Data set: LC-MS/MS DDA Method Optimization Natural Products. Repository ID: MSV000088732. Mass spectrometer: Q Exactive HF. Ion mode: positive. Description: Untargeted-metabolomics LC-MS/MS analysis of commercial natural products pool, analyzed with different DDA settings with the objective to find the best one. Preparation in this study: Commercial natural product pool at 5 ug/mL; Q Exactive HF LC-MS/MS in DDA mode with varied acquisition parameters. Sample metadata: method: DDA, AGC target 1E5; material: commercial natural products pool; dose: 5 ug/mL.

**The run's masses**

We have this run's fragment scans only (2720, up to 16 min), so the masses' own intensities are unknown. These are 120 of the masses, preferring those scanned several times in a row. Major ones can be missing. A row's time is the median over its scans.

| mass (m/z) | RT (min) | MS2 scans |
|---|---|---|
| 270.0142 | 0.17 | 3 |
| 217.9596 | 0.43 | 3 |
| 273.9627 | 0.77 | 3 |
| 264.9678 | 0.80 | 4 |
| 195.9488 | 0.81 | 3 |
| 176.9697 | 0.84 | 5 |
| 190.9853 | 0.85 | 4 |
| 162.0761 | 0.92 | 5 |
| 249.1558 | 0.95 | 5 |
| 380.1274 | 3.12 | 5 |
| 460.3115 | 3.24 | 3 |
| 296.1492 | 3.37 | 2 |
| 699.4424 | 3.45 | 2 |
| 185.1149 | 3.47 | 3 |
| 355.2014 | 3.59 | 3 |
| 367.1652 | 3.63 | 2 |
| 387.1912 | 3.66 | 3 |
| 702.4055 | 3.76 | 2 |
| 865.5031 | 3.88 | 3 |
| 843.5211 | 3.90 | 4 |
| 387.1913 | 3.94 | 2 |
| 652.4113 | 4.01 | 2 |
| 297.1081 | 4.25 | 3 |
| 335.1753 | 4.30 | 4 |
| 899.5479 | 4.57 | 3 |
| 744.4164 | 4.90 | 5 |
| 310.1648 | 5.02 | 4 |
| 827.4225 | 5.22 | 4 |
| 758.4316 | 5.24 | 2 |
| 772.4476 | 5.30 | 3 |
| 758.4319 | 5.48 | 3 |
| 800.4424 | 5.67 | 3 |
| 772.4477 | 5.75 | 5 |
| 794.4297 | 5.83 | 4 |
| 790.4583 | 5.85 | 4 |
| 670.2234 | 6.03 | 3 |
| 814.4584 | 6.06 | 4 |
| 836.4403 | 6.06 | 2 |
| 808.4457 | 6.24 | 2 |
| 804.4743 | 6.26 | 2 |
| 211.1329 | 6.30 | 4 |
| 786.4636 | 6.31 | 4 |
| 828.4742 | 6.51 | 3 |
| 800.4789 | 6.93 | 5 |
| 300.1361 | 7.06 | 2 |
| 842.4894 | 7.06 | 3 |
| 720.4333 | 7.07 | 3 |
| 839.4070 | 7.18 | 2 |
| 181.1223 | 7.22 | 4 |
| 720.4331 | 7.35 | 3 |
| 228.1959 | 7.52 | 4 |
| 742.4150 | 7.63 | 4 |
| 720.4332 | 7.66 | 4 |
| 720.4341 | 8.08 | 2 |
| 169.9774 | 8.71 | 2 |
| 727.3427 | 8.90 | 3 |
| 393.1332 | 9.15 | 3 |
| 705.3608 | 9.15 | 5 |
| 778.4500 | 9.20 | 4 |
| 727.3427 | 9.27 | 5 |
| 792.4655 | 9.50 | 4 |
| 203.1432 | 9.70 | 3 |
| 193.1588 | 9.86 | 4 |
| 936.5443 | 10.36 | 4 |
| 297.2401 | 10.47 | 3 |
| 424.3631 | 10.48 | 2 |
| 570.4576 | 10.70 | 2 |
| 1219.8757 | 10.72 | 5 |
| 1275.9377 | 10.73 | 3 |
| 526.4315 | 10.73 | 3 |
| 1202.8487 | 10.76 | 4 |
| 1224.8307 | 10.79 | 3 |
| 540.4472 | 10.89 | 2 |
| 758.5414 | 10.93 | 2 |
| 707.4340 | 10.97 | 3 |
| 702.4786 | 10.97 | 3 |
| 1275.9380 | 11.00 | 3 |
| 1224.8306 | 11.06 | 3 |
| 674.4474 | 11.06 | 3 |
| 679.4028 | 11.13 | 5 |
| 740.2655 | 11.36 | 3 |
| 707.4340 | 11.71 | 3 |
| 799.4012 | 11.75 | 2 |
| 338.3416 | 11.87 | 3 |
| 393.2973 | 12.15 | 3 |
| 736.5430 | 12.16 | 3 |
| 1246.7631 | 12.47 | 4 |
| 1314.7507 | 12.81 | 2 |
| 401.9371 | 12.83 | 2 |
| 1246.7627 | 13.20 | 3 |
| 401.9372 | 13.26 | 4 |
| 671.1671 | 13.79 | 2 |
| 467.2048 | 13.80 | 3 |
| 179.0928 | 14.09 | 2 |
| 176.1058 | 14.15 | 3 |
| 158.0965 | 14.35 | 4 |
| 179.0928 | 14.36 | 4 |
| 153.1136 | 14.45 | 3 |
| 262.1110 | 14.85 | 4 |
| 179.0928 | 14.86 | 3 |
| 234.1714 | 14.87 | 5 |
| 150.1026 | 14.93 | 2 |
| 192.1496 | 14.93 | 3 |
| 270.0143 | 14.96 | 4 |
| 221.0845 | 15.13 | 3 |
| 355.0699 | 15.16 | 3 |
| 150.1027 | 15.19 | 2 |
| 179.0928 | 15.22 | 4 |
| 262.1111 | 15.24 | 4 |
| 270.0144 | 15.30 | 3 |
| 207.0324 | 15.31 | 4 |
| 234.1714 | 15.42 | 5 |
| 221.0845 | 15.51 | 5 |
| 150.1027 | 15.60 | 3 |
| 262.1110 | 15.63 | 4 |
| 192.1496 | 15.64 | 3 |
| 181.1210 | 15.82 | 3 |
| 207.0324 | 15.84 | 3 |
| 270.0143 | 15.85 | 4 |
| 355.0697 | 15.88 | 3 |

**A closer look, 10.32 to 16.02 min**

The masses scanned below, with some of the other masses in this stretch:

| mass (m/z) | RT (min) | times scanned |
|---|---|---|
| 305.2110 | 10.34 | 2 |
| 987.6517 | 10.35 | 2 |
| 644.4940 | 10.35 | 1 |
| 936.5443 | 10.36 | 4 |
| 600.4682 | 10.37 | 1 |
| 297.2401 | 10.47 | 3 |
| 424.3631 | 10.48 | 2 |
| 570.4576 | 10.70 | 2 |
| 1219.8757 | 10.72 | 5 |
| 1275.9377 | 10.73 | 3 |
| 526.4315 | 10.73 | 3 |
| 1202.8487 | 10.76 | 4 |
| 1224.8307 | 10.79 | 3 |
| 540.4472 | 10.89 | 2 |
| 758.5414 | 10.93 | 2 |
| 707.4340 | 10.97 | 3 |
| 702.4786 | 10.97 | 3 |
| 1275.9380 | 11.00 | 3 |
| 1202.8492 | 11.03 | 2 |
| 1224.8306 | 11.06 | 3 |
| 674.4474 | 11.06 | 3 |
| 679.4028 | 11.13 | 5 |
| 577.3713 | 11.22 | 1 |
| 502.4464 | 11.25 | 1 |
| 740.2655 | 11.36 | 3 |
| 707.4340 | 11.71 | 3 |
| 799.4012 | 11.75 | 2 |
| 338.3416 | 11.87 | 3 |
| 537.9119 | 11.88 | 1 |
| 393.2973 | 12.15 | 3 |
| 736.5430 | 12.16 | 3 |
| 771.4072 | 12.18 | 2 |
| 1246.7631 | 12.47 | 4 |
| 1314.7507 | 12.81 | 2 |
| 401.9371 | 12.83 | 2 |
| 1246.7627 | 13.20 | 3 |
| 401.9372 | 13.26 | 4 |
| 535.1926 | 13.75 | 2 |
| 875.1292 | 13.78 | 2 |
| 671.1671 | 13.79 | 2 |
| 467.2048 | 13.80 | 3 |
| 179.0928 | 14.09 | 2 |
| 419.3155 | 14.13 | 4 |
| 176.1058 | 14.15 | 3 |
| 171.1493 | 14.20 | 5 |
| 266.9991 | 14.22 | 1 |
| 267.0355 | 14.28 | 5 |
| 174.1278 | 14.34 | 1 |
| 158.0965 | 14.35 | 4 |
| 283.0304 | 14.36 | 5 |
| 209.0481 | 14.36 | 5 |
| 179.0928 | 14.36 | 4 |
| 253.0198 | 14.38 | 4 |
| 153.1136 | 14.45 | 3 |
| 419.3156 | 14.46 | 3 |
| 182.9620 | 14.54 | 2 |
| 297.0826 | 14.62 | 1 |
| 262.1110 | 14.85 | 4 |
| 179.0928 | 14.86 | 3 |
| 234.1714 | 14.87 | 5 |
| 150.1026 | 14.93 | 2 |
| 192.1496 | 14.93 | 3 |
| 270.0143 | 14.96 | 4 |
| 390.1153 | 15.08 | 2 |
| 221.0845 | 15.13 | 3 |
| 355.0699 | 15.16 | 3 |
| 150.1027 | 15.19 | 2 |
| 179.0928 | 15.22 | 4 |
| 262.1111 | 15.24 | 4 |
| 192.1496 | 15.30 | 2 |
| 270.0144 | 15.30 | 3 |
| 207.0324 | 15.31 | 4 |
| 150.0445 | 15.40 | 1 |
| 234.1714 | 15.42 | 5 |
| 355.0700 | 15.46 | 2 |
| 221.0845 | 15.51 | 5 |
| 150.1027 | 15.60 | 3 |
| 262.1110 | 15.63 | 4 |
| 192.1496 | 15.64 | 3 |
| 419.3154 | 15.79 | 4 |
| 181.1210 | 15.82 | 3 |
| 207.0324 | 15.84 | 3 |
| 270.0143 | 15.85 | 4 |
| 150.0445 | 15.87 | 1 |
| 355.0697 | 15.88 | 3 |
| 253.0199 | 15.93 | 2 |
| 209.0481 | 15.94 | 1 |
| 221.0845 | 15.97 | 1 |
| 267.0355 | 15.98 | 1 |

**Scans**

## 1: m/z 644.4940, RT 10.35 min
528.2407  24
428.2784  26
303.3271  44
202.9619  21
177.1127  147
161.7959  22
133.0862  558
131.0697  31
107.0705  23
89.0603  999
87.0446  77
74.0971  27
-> Ion C32H70NO11+, likely [M+NH4]+ of C32H66O11; structure open. Confidence 0.87.
Peaks:
- 177.1127: C8H17O4+
- 133.0862: C6H13O3+
- 89.0603: C4H9O2+
- 87.0446: C4H7O2+
Candidates for C32H66O11 [M+NH4]+, with the chance of each:
- 37% CCCCCCCCCCCCOCCOCCOCCOCCOCCOCCOCCOCCOCCOCCO
- 6% CC(C)CC(C)CC(CC(C)C)OCCOCCOCCOCCOCCOCCOCCOCCOCCOCCO
- 4% CCCCCCCCCCC(C)OCCOCCOCCOCCOCCOCCOCCOCCOCCOCCO (in silico)
- 53% not listed

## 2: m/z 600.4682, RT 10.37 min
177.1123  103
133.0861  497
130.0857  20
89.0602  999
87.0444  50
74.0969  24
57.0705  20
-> Likely Polidocanol, CCCCCCCCCCCCOCCOCCOCCOCCOCCOCCOCCOCCOCCO or a close isomer (C30H62O10, [M+NH4]+). Confidence 0.88.
Peaks:
- 177.1123: C8H17O4+
- 133.0861: C6H13O3+
- 89.0602: C4H9O2+
- 87.0444: C4H7O2+

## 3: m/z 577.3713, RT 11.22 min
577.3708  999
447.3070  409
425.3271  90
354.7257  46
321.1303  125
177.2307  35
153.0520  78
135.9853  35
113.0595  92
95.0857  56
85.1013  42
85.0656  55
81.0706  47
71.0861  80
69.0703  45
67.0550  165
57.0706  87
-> Best ion formula, uncertain: C28H58KO9+. This ion alone may not settle the call. Confidence 0.58.
Peaks:
- 577.3708: C28H58KO9+ precursor
- 425.3271: C25H45O5+
- 113.0595: C6H9O2+
- 95.0857: C7H11+
- 85.1013: C6H13+
- 85.0656: C5H9O+
- 81.0706: C6H9+
- 71.0861: C5H11+
- 69.0703: C5H9+
- 67.0550: C5H7+
- 57.0706: C4H9+

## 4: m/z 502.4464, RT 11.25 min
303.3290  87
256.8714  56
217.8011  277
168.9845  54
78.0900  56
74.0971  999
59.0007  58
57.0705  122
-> Best ion formula, uncertain: C29H60NO5+. Confidence 0.65.
Peaks:
- 74.0971: C4H12N+
- 57.0705: C4H9+

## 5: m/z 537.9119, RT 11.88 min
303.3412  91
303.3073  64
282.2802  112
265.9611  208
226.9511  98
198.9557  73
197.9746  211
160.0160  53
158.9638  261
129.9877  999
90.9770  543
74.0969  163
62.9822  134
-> Likely inorganic or metal-containing ion. Confidence 0.80.

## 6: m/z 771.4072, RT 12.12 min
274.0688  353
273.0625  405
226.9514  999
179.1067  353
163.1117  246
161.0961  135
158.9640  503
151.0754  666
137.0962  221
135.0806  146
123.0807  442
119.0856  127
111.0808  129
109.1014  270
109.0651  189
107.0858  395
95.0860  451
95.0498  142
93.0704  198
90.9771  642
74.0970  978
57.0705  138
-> By mass alone: 163.1117 C11H15O+, 137.0962 C9H13O+, 135.0806 C9H11O+, 123.0807 C8H11O+, 119.0856 C9H11+, 111.0808 C7H11O+, 109.1014 C8H13+, 109.0651 C7H9O+, 107.0858 C8H11+, 95.0860 C7H11+, 93.0704 C7H9+, 74.0970 C4H12N+. No formula scored well. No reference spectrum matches.

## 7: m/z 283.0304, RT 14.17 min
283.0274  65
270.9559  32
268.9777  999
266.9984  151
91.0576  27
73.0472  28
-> Likely inorganic or metal-containing ion. Confidence 0.80.

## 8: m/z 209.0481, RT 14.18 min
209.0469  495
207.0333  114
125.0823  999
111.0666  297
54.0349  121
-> Likely siloxane background ion. A better scan would help confirm this. Confidence 0.93.

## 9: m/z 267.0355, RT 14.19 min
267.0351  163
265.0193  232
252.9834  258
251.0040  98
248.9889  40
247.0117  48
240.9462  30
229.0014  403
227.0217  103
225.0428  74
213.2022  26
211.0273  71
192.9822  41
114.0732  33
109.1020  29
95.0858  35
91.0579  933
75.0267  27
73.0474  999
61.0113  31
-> Likely metal adduct ion. A better scan would help confirm this. Confidence 0.95.

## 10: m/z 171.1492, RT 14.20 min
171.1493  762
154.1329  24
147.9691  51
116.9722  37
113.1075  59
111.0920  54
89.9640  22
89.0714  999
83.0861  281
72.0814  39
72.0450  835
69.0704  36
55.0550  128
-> Ion C9H19N2O+, likely [M+H]+ of C9H18N2O; structure open. Confidence 0.90.
Peaks:
- 171.1493: C9H19N2O+ precursor
- 113.1075: C6H13N2+ (C3H6O lost)
- 111.0920: C6H11N2+ (C3H8O lost)
- 89.0714: C3H9N2O+ (C6H10 lost)
- 83.0861: C6H11+ (C3H8N2O lost)
- 72.0450: C3H6NO+ (C6H13N lost)
- 55.0550: C4H7+
Candidates for C9H18N2O [M+H]+, with the chance of each:
- 15% 3-Cyclohexyl-1,1-dimethylurea, CN(C)C(=O)NC1CCCCC1
- 85% not listed

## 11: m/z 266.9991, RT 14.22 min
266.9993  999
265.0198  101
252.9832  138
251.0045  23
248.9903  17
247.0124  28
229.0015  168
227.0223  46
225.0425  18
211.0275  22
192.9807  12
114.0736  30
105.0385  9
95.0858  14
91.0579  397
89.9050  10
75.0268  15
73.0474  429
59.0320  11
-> Likely metal adduct ion. Confidence 0.59.

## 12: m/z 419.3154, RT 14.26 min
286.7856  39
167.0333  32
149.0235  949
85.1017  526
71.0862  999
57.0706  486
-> Ion C26H43O4+, likely [M+H]+ of C26H42O4; structure open. Confidence 0.98.
Peaks:
- 149.0235: C8H5O3+
- 85.1017: C6H13+
- 71.0862: C5H11+
- 57.0706: C4H9+

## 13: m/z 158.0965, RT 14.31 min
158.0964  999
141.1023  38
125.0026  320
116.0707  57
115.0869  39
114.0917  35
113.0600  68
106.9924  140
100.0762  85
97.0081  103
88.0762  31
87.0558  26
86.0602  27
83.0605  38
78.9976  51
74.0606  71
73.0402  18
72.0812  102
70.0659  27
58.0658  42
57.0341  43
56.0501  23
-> Best ion formula, uncertain: C11H12N+. A better scan would help confirm this.

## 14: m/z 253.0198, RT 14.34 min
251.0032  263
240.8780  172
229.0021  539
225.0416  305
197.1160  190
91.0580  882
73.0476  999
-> Likely iron adduct ion: FeC7H17O4S+. Confidence 0.92.

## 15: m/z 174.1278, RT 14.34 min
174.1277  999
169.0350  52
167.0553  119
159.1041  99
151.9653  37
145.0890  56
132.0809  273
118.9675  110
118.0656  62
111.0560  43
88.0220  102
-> Likely 2,2,4-Trimethyl-1,2-dihydroquinoline, CC1=CC(C)(C)Nc2ccccc21 (C12H15N, [M+H]+). Confidence 0.73.
Peaks:
- 174.1277: C12H16N+ precursor
- 159.1041: C11H13N+•
- 145.0890: C10H11N+•
- 132.0809: C9H10N+ (C3H6 lost)
- 118.0656: C8H8N+ (C4H8 lost)
Candidates for C12H15N [M+H]+, with the chance of each:
- 73% 2,2,4-Trimethyl-1,2-dihydroquinoline, CC1=CC(C)(C)Nc2ccccc21
- 27% not listed

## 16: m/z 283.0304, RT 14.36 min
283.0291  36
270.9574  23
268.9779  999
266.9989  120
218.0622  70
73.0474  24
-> Likely inorganic or metal-containing ion. Confidence 0.80.

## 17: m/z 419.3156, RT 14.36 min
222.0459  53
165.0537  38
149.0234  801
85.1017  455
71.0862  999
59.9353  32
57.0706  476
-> Ion C26H43O4+, likely [M+H]+ of C26H42O4; structure open. Confidence 0.98.
Peaks:
- 149.0234: C8H5O3+
- 85.1017: C6H13+
- 71.0862: C5H11+
- 57.0706: C4H9+

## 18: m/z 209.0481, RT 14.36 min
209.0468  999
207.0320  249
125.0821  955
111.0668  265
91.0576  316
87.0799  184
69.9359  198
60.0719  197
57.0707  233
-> Likely metal adduct ion. A better scan would help confirm this. Confidence 0.95.

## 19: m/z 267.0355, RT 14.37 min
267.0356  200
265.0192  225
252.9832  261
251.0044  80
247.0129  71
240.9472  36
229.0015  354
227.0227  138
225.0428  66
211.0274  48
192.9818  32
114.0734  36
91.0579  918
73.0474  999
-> Likely metal adduct ion. A better scan would help confirm this. Confidence 0.95.

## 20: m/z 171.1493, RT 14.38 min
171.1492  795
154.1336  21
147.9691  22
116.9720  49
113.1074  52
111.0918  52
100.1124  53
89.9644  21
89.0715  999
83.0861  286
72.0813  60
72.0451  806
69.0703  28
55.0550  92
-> Ion C9H19N2O+, likely [M+H]+ of C9H18N2O; structure open. Confidence 0.90.
Peaks:
- 171.1492: C9H19N2O+ precursor
- 113.1074: C6H13N2+ (C3H6O lost)
- 111.0918: C6H11N2+ (C3H8O lost)
- 100.1124: C6H14N+ (C3H5NO lost)
- 89.0715: C3H9N2O+ (C6H10 lost)
- 83.0861: C6H11+ (C3H8N2O lost)
- 72.0813: C4H10N+ (C5H9NO lost)
- 72.0451: C3H6NO+ (C6H13N lost)
- 55.0550: C4H7+
Candidates for C9H18N2O [M+H]+, with the chance of each:
- 15% 3-Cyclohexyl-1,1-dimethylurea, CN(C)C(=O)NC1CCCCC1
- 85% not listed

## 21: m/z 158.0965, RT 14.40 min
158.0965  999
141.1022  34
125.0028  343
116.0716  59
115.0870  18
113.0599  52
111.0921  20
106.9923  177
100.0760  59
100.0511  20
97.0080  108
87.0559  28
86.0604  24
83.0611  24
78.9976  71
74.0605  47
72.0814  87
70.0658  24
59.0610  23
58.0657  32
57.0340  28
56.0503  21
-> No formula scored well. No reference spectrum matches.

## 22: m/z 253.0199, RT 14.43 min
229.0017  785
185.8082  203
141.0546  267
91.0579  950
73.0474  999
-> Likely siloxane background ion. A better scan would help confirm this. Confidence 0.93.

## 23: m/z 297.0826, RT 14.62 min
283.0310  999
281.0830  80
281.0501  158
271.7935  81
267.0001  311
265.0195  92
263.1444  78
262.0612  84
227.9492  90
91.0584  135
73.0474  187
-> Likely iron adduct ion: FeC10H25O4S+. Confidence 0.68.

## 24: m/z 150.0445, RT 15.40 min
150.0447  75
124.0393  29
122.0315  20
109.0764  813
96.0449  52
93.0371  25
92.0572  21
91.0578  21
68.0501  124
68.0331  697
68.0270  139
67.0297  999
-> By mass alone: 96.0449 C5H6NO+. No formula scored well. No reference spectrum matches.

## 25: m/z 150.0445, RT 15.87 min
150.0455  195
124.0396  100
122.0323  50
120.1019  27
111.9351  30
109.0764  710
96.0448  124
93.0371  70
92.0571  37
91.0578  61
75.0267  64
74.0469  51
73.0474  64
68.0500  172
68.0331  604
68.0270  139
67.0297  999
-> By mass alone: 96.0448 C5H6NO+, 68.0500 C4H6N+. No formula scored well. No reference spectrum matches.

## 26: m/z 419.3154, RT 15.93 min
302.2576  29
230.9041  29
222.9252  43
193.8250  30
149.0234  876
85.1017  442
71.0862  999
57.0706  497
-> Ion C26H43O4+, likely [M+H]+ of C26H42O4; structure open. Confidence 0.98. Likely class: Benzene and substituted derivatives.
Peaks:
- 149.0234: C8H5O3+
- 85.1017: C6H13+
- 71.0862: C5H11+
- 57.0706: C4H9+

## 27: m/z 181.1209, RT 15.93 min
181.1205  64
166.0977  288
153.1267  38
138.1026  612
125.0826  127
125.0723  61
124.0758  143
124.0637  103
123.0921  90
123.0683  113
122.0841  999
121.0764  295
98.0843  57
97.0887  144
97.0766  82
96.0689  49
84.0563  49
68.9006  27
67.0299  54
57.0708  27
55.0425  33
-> By mass alone: 166.0977 C8H12N3O+, 138.1026 C7H12N3+, 125.0826 C5H9N4+, 124.0758 C7H10NO+, 123.0921 C7H11N2+, 121.0764 C7H9N2+. No formula scored well. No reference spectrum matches.

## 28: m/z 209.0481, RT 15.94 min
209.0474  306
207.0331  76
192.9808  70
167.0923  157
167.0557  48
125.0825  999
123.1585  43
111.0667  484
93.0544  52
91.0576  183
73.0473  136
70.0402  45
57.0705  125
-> Likely metal adduct ion. A better scan would help confirm this. Confidence 0.95.

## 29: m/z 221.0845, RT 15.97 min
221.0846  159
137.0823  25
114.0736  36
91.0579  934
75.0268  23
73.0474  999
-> Likely metal adduct ion. Confidence 0.97.

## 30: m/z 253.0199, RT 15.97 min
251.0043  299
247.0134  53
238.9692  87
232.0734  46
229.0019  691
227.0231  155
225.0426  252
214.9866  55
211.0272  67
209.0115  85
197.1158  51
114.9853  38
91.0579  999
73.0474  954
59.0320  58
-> Likely iron adduct ion: FeC7H17O4S+. Confidence 0.92.

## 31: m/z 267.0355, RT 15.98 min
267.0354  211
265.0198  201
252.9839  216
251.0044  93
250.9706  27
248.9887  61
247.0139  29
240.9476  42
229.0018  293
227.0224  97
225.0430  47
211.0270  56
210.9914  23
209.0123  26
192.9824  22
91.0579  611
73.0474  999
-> Likely metal adduct ion. A better scan would help confirm this. Confidence 0.95.

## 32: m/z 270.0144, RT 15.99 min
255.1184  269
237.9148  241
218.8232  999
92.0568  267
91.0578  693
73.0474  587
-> Likely siloxane background ion. A better scan would help confirm this. Confidence 0.93.

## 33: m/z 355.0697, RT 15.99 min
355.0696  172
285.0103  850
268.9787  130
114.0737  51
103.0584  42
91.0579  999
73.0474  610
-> Likely siloxane background ion. Confidence 0.95.

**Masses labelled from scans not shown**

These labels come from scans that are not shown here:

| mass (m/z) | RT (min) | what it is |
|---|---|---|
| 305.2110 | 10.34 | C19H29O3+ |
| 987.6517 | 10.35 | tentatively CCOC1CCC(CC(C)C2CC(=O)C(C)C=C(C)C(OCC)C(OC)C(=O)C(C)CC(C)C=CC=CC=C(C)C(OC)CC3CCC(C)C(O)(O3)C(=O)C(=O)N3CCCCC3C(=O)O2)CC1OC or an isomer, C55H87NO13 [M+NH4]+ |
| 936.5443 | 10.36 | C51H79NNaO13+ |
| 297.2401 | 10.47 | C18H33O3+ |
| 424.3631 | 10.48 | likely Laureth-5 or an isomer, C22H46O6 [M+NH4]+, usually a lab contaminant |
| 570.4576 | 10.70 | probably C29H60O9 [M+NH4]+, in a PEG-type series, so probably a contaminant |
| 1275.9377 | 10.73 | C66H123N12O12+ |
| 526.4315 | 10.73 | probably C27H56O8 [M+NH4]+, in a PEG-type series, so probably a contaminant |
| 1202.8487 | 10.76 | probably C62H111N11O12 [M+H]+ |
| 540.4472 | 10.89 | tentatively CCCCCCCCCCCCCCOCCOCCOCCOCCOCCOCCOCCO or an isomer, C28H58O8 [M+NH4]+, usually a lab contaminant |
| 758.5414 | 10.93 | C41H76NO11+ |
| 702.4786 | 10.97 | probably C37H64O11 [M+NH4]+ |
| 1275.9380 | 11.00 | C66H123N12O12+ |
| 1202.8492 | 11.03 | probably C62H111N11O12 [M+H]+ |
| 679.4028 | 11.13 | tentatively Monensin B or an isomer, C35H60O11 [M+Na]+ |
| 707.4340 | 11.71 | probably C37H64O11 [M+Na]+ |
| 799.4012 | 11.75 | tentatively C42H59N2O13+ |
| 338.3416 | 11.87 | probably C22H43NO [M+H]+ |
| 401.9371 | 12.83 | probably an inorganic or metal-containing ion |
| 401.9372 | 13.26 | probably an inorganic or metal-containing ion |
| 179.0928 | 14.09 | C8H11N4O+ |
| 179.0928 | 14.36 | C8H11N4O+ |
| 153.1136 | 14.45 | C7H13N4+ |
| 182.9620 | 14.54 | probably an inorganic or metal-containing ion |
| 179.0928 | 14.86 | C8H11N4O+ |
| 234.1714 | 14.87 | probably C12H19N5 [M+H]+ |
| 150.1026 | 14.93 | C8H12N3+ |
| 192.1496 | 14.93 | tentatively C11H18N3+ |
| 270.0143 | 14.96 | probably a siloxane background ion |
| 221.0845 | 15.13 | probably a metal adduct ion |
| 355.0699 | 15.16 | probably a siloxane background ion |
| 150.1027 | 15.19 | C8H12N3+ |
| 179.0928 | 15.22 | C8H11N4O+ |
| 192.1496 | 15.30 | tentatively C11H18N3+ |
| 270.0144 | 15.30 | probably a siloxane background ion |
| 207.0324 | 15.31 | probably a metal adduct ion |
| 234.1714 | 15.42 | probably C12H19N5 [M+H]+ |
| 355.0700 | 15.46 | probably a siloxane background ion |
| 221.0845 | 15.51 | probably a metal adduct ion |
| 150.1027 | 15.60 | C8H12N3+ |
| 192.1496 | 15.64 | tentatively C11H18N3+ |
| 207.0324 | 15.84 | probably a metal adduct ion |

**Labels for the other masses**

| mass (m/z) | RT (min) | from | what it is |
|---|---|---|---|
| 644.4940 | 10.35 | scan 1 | probably C32H66O11 [M+NH4]+, in a PEG-type series, so probably a contaminant |
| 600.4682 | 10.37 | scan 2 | likely Polidocanol or an isomer, C30H62O10 [M+NH4]+, usually a lab contaminant |
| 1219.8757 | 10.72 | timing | probably [M+NH4]+ of the molecule that gives 1202.8487 (C62H111N11O12) |
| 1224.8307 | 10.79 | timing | probably [M+Na]+ of the molecule that gives 1202.8487 (C62H111N11O12) |
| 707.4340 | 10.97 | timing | probably [M+Na]+ of the molecule that gives 702.4786 (C37H64O11) |
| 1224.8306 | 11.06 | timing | probably [M+Na]+ of the molecule that gives 1202.8492 (C62H111N11O12) |
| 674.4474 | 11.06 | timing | probably [M+NH4]+ of the molecule that gives 679.4028 (tentatively Monensin B or an isomer) |
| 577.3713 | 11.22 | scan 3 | tentatively C28H58KO9+ |
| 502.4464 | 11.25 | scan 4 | tentatively C29H60NO5+ |
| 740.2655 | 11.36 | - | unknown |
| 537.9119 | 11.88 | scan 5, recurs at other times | probably an inorganic or metal-containing ion (perhaps background, or a peak's tail) |
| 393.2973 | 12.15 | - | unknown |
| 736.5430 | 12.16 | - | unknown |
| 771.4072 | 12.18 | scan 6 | unknown |
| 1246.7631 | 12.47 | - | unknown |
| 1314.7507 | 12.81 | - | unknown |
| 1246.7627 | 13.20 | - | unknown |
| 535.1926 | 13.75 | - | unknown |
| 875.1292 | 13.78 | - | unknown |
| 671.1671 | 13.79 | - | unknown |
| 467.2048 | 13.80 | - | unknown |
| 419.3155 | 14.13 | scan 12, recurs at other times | probably C26H42O4 [M+H]+ (perhaps background, or a peak's tail) |
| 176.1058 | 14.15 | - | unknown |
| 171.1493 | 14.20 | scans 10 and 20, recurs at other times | probably C9H18N2O [M+H]+ (perhaps background, or a peak's tail) |
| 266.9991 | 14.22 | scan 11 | probably a metal adduct ion |
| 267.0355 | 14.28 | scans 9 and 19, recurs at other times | probably a metal adduct ion (perhaps background, or a peak's tail) |
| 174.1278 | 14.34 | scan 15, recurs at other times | likely 2,2,4-Trimethyl-1,2-dihydroquinoline, C12H15N [M+H]+, usually a lab contaminant (perhaps background, or a peak's tail) |
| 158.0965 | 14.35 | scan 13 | tentatively C11H12N+ |
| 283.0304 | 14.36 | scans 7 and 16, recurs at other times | probably an inorganic or metal-containing ion (perhaps background, or a peak's tail) |
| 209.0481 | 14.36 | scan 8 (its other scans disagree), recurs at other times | probably a siloxane background ion (perhaps background, or a peak's tail) |
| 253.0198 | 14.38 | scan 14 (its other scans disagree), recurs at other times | probably an iron adduct ion (perhaps background, or a peak's tail) |
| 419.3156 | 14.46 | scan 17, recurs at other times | probably C26H42O4 [M+H]+ (perhaps background, or a peak's tail) |
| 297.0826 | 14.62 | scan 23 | probably an iron adduct ion |
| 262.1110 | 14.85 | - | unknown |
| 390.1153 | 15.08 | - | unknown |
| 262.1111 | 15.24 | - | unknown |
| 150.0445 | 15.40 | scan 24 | unknown |
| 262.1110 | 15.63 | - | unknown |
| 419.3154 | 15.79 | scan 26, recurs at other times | probably C26H42O4 [M+H]+ (perhaps background, or a peak's tail) |
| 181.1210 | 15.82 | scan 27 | unknown |
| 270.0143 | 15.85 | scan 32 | probably a siloxane background ion |
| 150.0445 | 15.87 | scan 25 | unknown |
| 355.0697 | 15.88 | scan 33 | probably a siloxane background ion |
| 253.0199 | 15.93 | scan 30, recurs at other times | probably an iron adduct ion (perhaps background, or a peak's tail) |
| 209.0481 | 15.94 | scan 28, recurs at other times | probably a metal adduct ion (perhaps background, or a peak's tail) |
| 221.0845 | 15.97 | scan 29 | probably a metal adduct ion |
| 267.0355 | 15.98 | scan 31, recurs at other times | probably a metal adduct ion (perhaps background, or a peak's tail) |

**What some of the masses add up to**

- At 10.76 min, 3 masses probably come from one molecule, C62H111N11O12: 1202.8487 [M+H]+, 1224.8307 [M+Na]+ and 1219.8757 [M+NH4]+.
- At 10.97 min, 2 masses probably come from one molecule, C37H64O11: 702.4786 [M+NH4]+ and 707.4340 [M+Na]+.
- At 11.03 min, 2 masses probably come from one molecule, C62H111N11O12: 1202.8492 [M+H]+ and 1224.8306 [M+Na]+.
- At 11.13 min, 2 masses probably come from one molecule, tentatively Monensin B or an isomer (C35H60O11): 679.4028 [M+Na]+ and 674.4474 [M+NH4]+.